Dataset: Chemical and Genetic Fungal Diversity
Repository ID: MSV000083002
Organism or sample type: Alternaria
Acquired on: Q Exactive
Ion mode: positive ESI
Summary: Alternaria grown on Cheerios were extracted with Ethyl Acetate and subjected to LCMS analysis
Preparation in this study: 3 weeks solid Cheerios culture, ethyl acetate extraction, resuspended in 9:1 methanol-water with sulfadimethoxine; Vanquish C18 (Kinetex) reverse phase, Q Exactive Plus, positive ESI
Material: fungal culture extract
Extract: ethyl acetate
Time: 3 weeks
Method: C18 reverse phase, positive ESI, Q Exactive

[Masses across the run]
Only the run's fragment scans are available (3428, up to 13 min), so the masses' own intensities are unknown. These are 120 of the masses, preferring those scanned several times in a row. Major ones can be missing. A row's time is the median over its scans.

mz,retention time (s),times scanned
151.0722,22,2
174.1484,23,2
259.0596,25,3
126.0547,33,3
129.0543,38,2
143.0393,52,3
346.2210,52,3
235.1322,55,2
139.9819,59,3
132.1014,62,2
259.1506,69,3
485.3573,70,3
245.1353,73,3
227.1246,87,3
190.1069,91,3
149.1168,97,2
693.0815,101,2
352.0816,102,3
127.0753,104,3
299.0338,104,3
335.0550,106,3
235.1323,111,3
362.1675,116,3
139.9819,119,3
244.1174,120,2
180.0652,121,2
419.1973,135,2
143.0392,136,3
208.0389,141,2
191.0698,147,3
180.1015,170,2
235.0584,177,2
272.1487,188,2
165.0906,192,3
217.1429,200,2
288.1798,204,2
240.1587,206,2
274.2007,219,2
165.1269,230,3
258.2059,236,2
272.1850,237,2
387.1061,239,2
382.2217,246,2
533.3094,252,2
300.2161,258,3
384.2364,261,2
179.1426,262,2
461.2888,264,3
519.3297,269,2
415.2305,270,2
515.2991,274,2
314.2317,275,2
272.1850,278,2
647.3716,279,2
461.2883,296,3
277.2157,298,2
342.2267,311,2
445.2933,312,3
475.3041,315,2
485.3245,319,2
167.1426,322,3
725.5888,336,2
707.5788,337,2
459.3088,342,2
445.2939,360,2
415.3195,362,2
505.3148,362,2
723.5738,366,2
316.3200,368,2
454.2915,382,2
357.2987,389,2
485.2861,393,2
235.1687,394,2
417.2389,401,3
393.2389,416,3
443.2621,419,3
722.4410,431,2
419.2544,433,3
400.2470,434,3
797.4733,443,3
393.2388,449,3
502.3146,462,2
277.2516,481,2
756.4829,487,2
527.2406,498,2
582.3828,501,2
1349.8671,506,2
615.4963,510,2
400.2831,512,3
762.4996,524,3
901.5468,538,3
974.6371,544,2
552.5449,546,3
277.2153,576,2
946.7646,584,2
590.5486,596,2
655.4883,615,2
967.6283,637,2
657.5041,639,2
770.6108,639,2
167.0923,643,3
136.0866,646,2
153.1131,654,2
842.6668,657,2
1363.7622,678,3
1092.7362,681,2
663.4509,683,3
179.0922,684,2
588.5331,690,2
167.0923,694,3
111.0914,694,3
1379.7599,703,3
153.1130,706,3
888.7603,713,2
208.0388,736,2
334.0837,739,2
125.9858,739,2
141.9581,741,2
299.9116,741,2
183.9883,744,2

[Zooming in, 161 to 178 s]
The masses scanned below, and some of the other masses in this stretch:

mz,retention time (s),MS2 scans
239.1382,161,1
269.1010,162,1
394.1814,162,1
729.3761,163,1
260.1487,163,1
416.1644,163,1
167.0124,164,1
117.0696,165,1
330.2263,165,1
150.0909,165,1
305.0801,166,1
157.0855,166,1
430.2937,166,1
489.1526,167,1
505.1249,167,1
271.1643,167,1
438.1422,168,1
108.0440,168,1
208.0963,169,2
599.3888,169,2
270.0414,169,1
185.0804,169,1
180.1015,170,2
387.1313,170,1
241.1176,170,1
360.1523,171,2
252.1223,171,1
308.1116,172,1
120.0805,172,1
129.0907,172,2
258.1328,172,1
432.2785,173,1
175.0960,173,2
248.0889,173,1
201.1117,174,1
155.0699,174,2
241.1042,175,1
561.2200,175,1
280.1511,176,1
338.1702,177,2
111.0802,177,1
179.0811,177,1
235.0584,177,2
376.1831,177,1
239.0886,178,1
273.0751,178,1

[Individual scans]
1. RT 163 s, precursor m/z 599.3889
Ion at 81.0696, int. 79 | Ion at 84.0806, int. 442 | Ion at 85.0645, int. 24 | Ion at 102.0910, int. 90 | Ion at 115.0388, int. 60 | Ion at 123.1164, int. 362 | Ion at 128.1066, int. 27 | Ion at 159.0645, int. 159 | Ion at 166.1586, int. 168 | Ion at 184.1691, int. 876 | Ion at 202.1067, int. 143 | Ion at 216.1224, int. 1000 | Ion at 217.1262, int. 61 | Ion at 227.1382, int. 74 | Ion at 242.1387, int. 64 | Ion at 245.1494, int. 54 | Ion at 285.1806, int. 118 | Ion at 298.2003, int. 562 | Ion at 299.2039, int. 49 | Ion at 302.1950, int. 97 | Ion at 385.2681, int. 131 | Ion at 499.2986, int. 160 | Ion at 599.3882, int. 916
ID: Ion formula probably C31H55N2O9+.

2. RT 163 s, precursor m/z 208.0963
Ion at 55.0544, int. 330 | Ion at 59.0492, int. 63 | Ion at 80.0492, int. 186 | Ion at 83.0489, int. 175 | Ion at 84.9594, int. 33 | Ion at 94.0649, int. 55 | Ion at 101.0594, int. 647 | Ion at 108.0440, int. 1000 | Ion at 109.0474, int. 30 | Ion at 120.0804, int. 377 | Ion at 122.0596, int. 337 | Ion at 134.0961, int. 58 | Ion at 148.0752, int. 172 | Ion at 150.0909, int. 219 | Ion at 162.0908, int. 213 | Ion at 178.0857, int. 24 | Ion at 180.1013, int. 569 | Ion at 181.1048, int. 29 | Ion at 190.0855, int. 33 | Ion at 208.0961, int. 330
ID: Assigned product ions: 180.1013 C10H14NO2+, 120.0804 C8H10N+, 108.0440 C6H6NO+, 101.0594 C5H9O2+. Ion formula C11H14NO3+; adduct and structure open.

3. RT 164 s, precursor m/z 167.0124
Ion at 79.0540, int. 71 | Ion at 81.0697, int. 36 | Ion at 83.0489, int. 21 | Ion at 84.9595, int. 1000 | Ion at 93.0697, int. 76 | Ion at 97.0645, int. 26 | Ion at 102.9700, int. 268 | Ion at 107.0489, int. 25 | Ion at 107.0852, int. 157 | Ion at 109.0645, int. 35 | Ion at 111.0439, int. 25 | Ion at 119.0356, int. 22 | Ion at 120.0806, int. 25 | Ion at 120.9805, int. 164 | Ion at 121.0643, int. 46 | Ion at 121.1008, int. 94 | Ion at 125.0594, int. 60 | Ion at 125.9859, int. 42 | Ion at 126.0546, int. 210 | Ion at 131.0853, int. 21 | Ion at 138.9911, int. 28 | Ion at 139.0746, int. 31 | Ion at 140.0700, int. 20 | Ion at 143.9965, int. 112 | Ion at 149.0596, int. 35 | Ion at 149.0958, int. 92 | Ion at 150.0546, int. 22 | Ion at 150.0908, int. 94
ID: Likely calcium adduct ion: CaC5H7N2O2+.

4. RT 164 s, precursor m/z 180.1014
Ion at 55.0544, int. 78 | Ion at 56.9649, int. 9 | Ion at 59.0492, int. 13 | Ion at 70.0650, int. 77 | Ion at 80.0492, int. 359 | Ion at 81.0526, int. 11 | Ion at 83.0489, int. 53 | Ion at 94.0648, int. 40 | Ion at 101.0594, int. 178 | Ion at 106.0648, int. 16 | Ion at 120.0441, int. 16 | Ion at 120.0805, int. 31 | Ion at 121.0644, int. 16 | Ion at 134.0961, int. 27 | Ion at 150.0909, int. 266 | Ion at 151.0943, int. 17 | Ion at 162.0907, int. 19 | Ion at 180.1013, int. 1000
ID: Ion formula C10H14NO2+; adduct and structure open.

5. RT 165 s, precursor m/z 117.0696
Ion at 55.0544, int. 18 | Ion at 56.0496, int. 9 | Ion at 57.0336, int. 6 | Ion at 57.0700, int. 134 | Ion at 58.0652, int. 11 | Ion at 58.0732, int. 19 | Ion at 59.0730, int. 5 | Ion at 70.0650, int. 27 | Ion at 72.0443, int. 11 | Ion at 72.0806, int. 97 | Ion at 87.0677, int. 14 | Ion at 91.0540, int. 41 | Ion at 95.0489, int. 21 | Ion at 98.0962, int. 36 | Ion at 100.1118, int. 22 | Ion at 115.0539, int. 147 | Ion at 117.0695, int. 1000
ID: Small ions: 115.0539 C9H7+, 91.0540 C7H7+, 55.0544 C4H7+.

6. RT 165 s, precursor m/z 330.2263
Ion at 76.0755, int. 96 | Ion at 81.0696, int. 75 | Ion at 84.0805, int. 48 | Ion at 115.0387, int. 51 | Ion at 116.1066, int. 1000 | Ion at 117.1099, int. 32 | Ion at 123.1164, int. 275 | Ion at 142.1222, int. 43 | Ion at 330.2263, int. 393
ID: Fragment formulas: 116.1066 C6H14NO+, 76.0755 C3H10NO+. Likely formula C17H31NO5 ([M+H]+, ion C17H32NO5+).
Candidates for C17H31NO5 [M+H]+, with the chance of each:
0.09 COCCN1C(C)(C)CC(OC(=O)CCCC(=O)O)CC1(C)C (in silico)
0.06 COCCN1C(C)(C)CC(OC(=O)CCC(=O)OC)CC1(C)C (in silico)
0.85 none of these

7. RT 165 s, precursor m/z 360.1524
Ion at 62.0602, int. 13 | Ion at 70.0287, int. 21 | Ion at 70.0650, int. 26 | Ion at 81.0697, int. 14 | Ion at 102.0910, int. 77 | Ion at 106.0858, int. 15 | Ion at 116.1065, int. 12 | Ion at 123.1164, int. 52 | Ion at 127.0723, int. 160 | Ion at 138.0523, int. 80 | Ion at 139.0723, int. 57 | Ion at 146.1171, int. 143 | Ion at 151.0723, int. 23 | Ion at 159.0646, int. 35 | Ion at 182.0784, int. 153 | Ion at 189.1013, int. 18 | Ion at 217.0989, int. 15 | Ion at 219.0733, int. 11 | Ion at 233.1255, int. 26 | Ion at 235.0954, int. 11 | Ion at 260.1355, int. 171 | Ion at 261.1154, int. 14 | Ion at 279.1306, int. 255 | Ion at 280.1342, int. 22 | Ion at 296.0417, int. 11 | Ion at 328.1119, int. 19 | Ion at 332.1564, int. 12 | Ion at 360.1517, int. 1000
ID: Formula candidates: C16H21F3N3O3+, score 0.85. If right, neutral C16H20F3N3O3, [M+H]+. Assuming C16H21F3N3O3+: assigned product ions: 279.1306 C12H18F3N2O2+, 260.1355 C12H17F3N3+.

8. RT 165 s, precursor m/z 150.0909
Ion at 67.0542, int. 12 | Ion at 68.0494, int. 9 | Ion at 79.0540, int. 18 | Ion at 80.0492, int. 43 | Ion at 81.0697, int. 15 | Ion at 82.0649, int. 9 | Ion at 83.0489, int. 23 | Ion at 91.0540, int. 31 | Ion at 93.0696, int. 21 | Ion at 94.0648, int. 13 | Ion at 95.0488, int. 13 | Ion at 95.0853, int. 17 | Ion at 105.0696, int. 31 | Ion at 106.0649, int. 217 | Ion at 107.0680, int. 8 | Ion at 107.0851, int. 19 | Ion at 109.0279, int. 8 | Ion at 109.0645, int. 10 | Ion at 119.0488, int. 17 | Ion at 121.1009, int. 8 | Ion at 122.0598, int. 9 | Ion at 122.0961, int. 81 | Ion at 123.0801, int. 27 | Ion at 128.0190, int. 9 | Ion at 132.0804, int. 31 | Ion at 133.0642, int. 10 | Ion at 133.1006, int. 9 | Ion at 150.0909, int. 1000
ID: Ion formula C9H12NO+; adduct and structure open.

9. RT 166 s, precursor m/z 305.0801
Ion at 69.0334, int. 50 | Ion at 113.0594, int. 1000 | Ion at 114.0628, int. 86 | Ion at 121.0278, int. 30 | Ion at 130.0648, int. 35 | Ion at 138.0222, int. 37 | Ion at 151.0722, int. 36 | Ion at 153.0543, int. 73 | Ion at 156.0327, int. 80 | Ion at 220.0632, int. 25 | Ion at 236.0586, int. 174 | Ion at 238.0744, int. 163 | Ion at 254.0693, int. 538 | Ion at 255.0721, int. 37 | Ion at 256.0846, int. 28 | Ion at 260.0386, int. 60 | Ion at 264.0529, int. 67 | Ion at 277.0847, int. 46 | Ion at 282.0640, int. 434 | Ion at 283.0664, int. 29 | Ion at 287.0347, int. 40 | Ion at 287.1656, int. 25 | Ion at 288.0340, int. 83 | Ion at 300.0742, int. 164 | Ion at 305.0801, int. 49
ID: Small ions: 153.0543 C8H9O3+, 113.0594 C6H9O2+, 69.0334 C4H5O+.

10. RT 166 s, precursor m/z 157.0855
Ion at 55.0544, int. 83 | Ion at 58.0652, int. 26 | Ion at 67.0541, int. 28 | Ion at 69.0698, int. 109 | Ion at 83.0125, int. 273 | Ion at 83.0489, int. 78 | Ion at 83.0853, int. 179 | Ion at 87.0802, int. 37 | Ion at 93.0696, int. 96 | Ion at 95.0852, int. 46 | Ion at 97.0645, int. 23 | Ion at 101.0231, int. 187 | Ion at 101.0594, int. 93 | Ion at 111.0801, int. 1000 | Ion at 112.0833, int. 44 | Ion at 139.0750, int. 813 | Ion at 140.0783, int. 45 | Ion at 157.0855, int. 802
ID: Ion formula C8H13O3+; adduct and structure open.

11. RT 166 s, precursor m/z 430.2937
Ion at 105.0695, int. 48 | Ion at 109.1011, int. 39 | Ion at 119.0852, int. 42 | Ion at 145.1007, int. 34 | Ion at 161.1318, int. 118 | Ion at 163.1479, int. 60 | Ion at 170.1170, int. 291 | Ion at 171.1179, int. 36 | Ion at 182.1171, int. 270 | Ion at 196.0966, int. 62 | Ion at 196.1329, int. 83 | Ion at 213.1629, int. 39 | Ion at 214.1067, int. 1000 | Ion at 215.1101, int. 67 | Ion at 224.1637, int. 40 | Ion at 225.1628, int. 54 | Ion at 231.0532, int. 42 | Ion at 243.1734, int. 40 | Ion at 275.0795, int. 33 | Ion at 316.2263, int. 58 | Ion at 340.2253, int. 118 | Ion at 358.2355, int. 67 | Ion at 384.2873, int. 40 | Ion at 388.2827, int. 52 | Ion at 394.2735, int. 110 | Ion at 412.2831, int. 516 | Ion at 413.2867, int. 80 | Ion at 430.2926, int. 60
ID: Assigned ions: 412.2831 C26H38NO3+, 340.2253 C22H30NO2+, 214.1067 C10H16NO4+, 182.1171 C10H16NO2+, 170.1170 C9H16NO2+, 161.1318 C12H17+. [M+H]+ of C26H39NO4; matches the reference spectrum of CCC(C)c1c(O)c(C(=O)C2C3C(C)CC(C)CC3C=CC2C2(C)OC2C)c(O)n1C. A positional isomer or stereoisomer could give the same spectrum.

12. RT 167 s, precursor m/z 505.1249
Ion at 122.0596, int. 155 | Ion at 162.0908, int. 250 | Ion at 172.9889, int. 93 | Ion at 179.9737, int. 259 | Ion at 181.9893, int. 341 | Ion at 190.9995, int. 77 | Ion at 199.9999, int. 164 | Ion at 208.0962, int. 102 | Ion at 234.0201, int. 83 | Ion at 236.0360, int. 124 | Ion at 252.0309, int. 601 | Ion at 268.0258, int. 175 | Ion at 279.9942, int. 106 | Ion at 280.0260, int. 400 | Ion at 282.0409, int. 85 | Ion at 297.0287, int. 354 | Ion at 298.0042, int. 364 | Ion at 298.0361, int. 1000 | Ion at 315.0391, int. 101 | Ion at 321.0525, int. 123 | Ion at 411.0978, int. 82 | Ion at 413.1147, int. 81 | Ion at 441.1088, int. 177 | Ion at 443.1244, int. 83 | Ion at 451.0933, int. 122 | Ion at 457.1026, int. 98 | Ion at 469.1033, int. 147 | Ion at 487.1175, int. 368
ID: Likely iron adduct ion: FeC16H35NO11S+.

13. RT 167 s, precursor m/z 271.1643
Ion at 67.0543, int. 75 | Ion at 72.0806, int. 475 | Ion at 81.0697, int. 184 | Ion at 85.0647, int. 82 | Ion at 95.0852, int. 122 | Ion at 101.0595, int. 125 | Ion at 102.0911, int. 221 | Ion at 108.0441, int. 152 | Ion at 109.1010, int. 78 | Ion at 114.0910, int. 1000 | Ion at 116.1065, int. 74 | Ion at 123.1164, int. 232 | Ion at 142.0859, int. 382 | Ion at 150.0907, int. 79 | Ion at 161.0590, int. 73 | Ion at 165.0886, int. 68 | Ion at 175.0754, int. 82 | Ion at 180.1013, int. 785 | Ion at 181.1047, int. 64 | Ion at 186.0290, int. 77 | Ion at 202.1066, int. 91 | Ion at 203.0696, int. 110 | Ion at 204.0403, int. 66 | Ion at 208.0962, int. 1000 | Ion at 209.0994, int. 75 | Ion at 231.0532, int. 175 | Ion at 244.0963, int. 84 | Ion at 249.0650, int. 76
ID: Fragment formulas: 208.0962 C11H14NO3+, 114.0910 C6H12NO+. Likely formula C13H19NO4 ([M+NH4]+, ion C13H23N2O4+).

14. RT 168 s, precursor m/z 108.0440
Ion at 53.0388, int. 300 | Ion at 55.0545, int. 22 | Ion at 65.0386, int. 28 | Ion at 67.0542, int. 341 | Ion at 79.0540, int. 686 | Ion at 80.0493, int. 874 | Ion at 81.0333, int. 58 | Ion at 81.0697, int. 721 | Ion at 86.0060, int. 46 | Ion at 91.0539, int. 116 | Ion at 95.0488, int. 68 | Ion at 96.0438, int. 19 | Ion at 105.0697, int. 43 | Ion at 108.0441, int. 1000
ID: Ion formula C6H6NO+; adduct and structure open.

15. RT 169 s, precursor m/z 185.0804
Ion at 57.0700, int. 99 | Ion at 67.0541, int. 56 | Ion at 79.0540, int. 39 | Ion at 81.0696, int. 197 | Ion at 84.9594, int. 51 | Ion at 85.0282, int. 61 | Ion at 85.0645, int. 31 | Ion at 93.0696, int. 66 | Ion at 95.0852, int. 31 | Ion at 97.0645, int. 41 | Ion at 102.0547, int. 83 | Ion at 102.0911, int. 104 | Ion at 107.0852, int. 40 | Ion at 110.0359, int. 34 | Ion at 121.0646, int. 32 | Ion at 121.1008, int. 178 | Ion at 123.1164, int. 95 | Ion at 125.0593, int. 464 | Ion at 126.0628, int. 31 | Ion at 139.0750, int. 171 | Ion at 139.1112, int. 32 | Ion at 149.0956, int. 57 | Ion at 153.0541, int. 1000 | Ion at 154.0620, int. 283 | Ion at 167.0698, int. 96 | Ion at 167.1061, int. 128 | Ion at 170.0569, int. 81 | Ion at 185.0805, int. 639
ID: Fragment formulas: 153.0541 C8H9O3+, 139.0750 C8H11O2+, 125.0593 C7H9O2+, 81.0696 C6H9+. Likely formula C9H12O4 ([M+H]+, ion C9H13O4+).
Candidates for C9H12O4 [M+H]+, with the chance of each:
0.28 2,4,5-trimethoxyphenol, COc1cc(OC)c(OC)cc1O
0.14 3,4,5-Trimethoxyphenol, COc1cc(O)cc(OC)c1OC
0.58 none of these

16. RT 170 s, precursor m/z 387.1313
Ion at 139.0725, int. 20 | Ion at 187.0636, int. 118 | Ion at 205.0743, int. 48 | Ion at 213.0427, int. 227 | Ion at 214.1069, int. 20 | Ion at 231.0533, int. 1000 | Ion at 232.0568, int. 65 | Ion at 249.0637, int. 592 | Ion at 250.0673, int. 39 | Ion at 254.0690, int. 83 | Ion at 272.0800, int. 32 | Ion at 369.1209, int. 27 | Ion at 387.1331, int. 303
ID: Unassigned.

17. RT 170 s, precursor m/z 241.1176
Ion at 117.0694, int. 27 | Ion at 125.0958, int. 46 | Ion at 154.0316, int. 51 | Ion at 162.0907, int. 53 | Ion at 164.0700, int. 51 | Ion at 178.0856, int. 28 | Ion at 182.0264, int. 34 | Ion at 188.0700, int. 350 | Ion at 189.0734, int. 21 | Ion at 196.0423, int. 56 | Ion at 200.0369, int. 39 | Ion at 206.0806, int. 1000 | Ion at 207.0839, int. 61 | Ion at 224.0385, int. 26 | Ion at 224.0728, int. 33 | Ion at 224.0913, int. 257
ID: Likely formula C11H13NO4 ([M+NH4]+, ion C11H17N2O4+).

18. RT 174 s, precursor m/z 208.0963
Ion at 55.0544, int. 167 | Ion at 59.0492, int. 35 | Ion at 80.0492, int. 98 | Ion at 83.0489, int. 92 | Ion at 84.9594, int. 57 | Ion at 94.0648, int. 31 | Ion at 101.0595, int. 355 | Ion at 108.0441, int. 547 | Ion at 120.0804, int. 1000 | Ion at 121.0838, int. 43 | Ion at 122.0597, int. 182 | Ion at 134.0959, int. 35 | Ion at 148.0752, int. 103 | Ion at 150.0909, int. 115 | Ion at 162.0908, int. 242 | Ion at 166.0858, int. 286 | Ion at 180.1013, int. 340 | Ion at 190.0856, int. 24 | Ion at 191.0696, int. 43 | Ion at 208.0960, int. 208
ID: Likely formula C11H13NO3 ([M+H]+, ion C11H14NO3+).
Candidates for C11H13NO3 [M+H]+, with the chance of each:
0.36 N-acetylphenylalanine, CC(=O)NC(Cc1ccccc1)C(=O)O
0.64 none of these

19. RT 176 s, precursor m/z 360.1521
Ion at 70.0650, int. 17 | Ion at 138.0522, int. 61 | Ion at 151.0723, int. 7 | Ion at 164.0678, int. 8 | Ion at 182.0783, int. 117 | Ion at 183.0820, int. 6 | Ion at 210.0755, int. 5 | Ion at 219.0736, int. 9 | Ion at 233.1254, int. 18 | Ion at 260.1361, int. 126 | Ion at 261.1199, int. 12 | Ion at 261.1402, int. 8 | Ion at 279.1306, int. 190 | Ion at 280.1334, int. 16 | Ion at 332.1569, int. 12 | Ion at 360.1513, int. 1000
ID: Ion formula probably C16H23N3NaO5+. Class: Carboxylic acids and derivatives. This ion alone may not settle the call.

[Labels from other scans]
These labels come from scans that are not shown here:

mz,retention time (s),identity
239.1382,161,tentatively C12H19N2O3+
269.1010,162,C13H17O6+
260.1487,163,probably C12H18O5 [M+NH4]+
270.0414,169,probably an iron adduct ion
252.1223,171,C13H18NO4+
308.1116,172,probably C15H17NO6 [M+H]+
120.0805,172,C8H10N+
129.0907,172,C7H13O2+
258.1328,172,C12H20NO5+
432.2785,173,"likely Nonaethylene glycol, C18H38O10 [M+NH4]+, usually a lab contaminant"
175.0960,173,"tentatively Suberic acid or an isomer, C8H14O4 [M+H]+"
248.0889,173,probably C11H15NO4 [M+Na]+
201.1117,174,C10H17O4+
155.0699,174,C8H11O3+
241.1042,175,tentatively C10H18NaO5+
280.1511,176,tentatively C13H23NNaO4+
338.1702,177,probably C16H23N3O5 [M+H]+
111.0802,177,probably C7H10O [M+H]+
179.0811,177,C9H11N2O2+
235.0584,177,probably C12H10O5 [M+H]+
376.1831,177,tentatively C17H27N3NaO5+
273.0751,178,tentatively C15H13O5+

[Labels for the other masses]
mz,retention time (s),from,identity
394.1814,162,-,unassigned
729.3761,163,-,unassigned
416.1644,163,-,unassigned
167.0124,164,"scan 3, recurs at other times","probably a calcium adduct ion (perhaps background, or a peak's tail)"
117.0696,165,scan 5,unassigned
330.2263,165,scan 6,probably C17H31NO5 [M+H]+
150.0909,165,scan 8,C9H12NO+
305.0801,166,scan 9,unassigned
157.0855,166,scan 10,C8H13O3+
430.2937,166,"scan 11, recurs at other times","putatively CCC(C)c1c(O)c(C(=O)C2C3C(C)CC(C)CC3C=CC2C2(C)OC2C)c(O)n1C, C26H39NO4 [M+H]+ (perhaps background, or a peak's tail)"
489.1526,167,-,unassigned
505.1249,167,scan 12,probably an iron adduct ion
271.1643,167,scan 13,probably C13H19NO4 [M+NH4]+
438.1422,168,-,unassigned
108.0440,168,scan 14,probably C6H6NO+
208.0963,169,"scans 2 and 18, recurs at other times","probably C11H13NO3 [M+H]+ (perhaps background, or a peak's tail)"
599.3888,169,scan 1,tentatively C31H55N2O9+
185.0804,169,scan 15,probably C9H12O4 [M+H]+
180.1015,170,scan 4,C10H14NO2+
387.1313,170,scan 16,unassigned
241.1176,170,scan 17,probably C11H13NO4 [M+NH4]+
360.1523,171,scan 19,tentatively C16H23N3NaO5+
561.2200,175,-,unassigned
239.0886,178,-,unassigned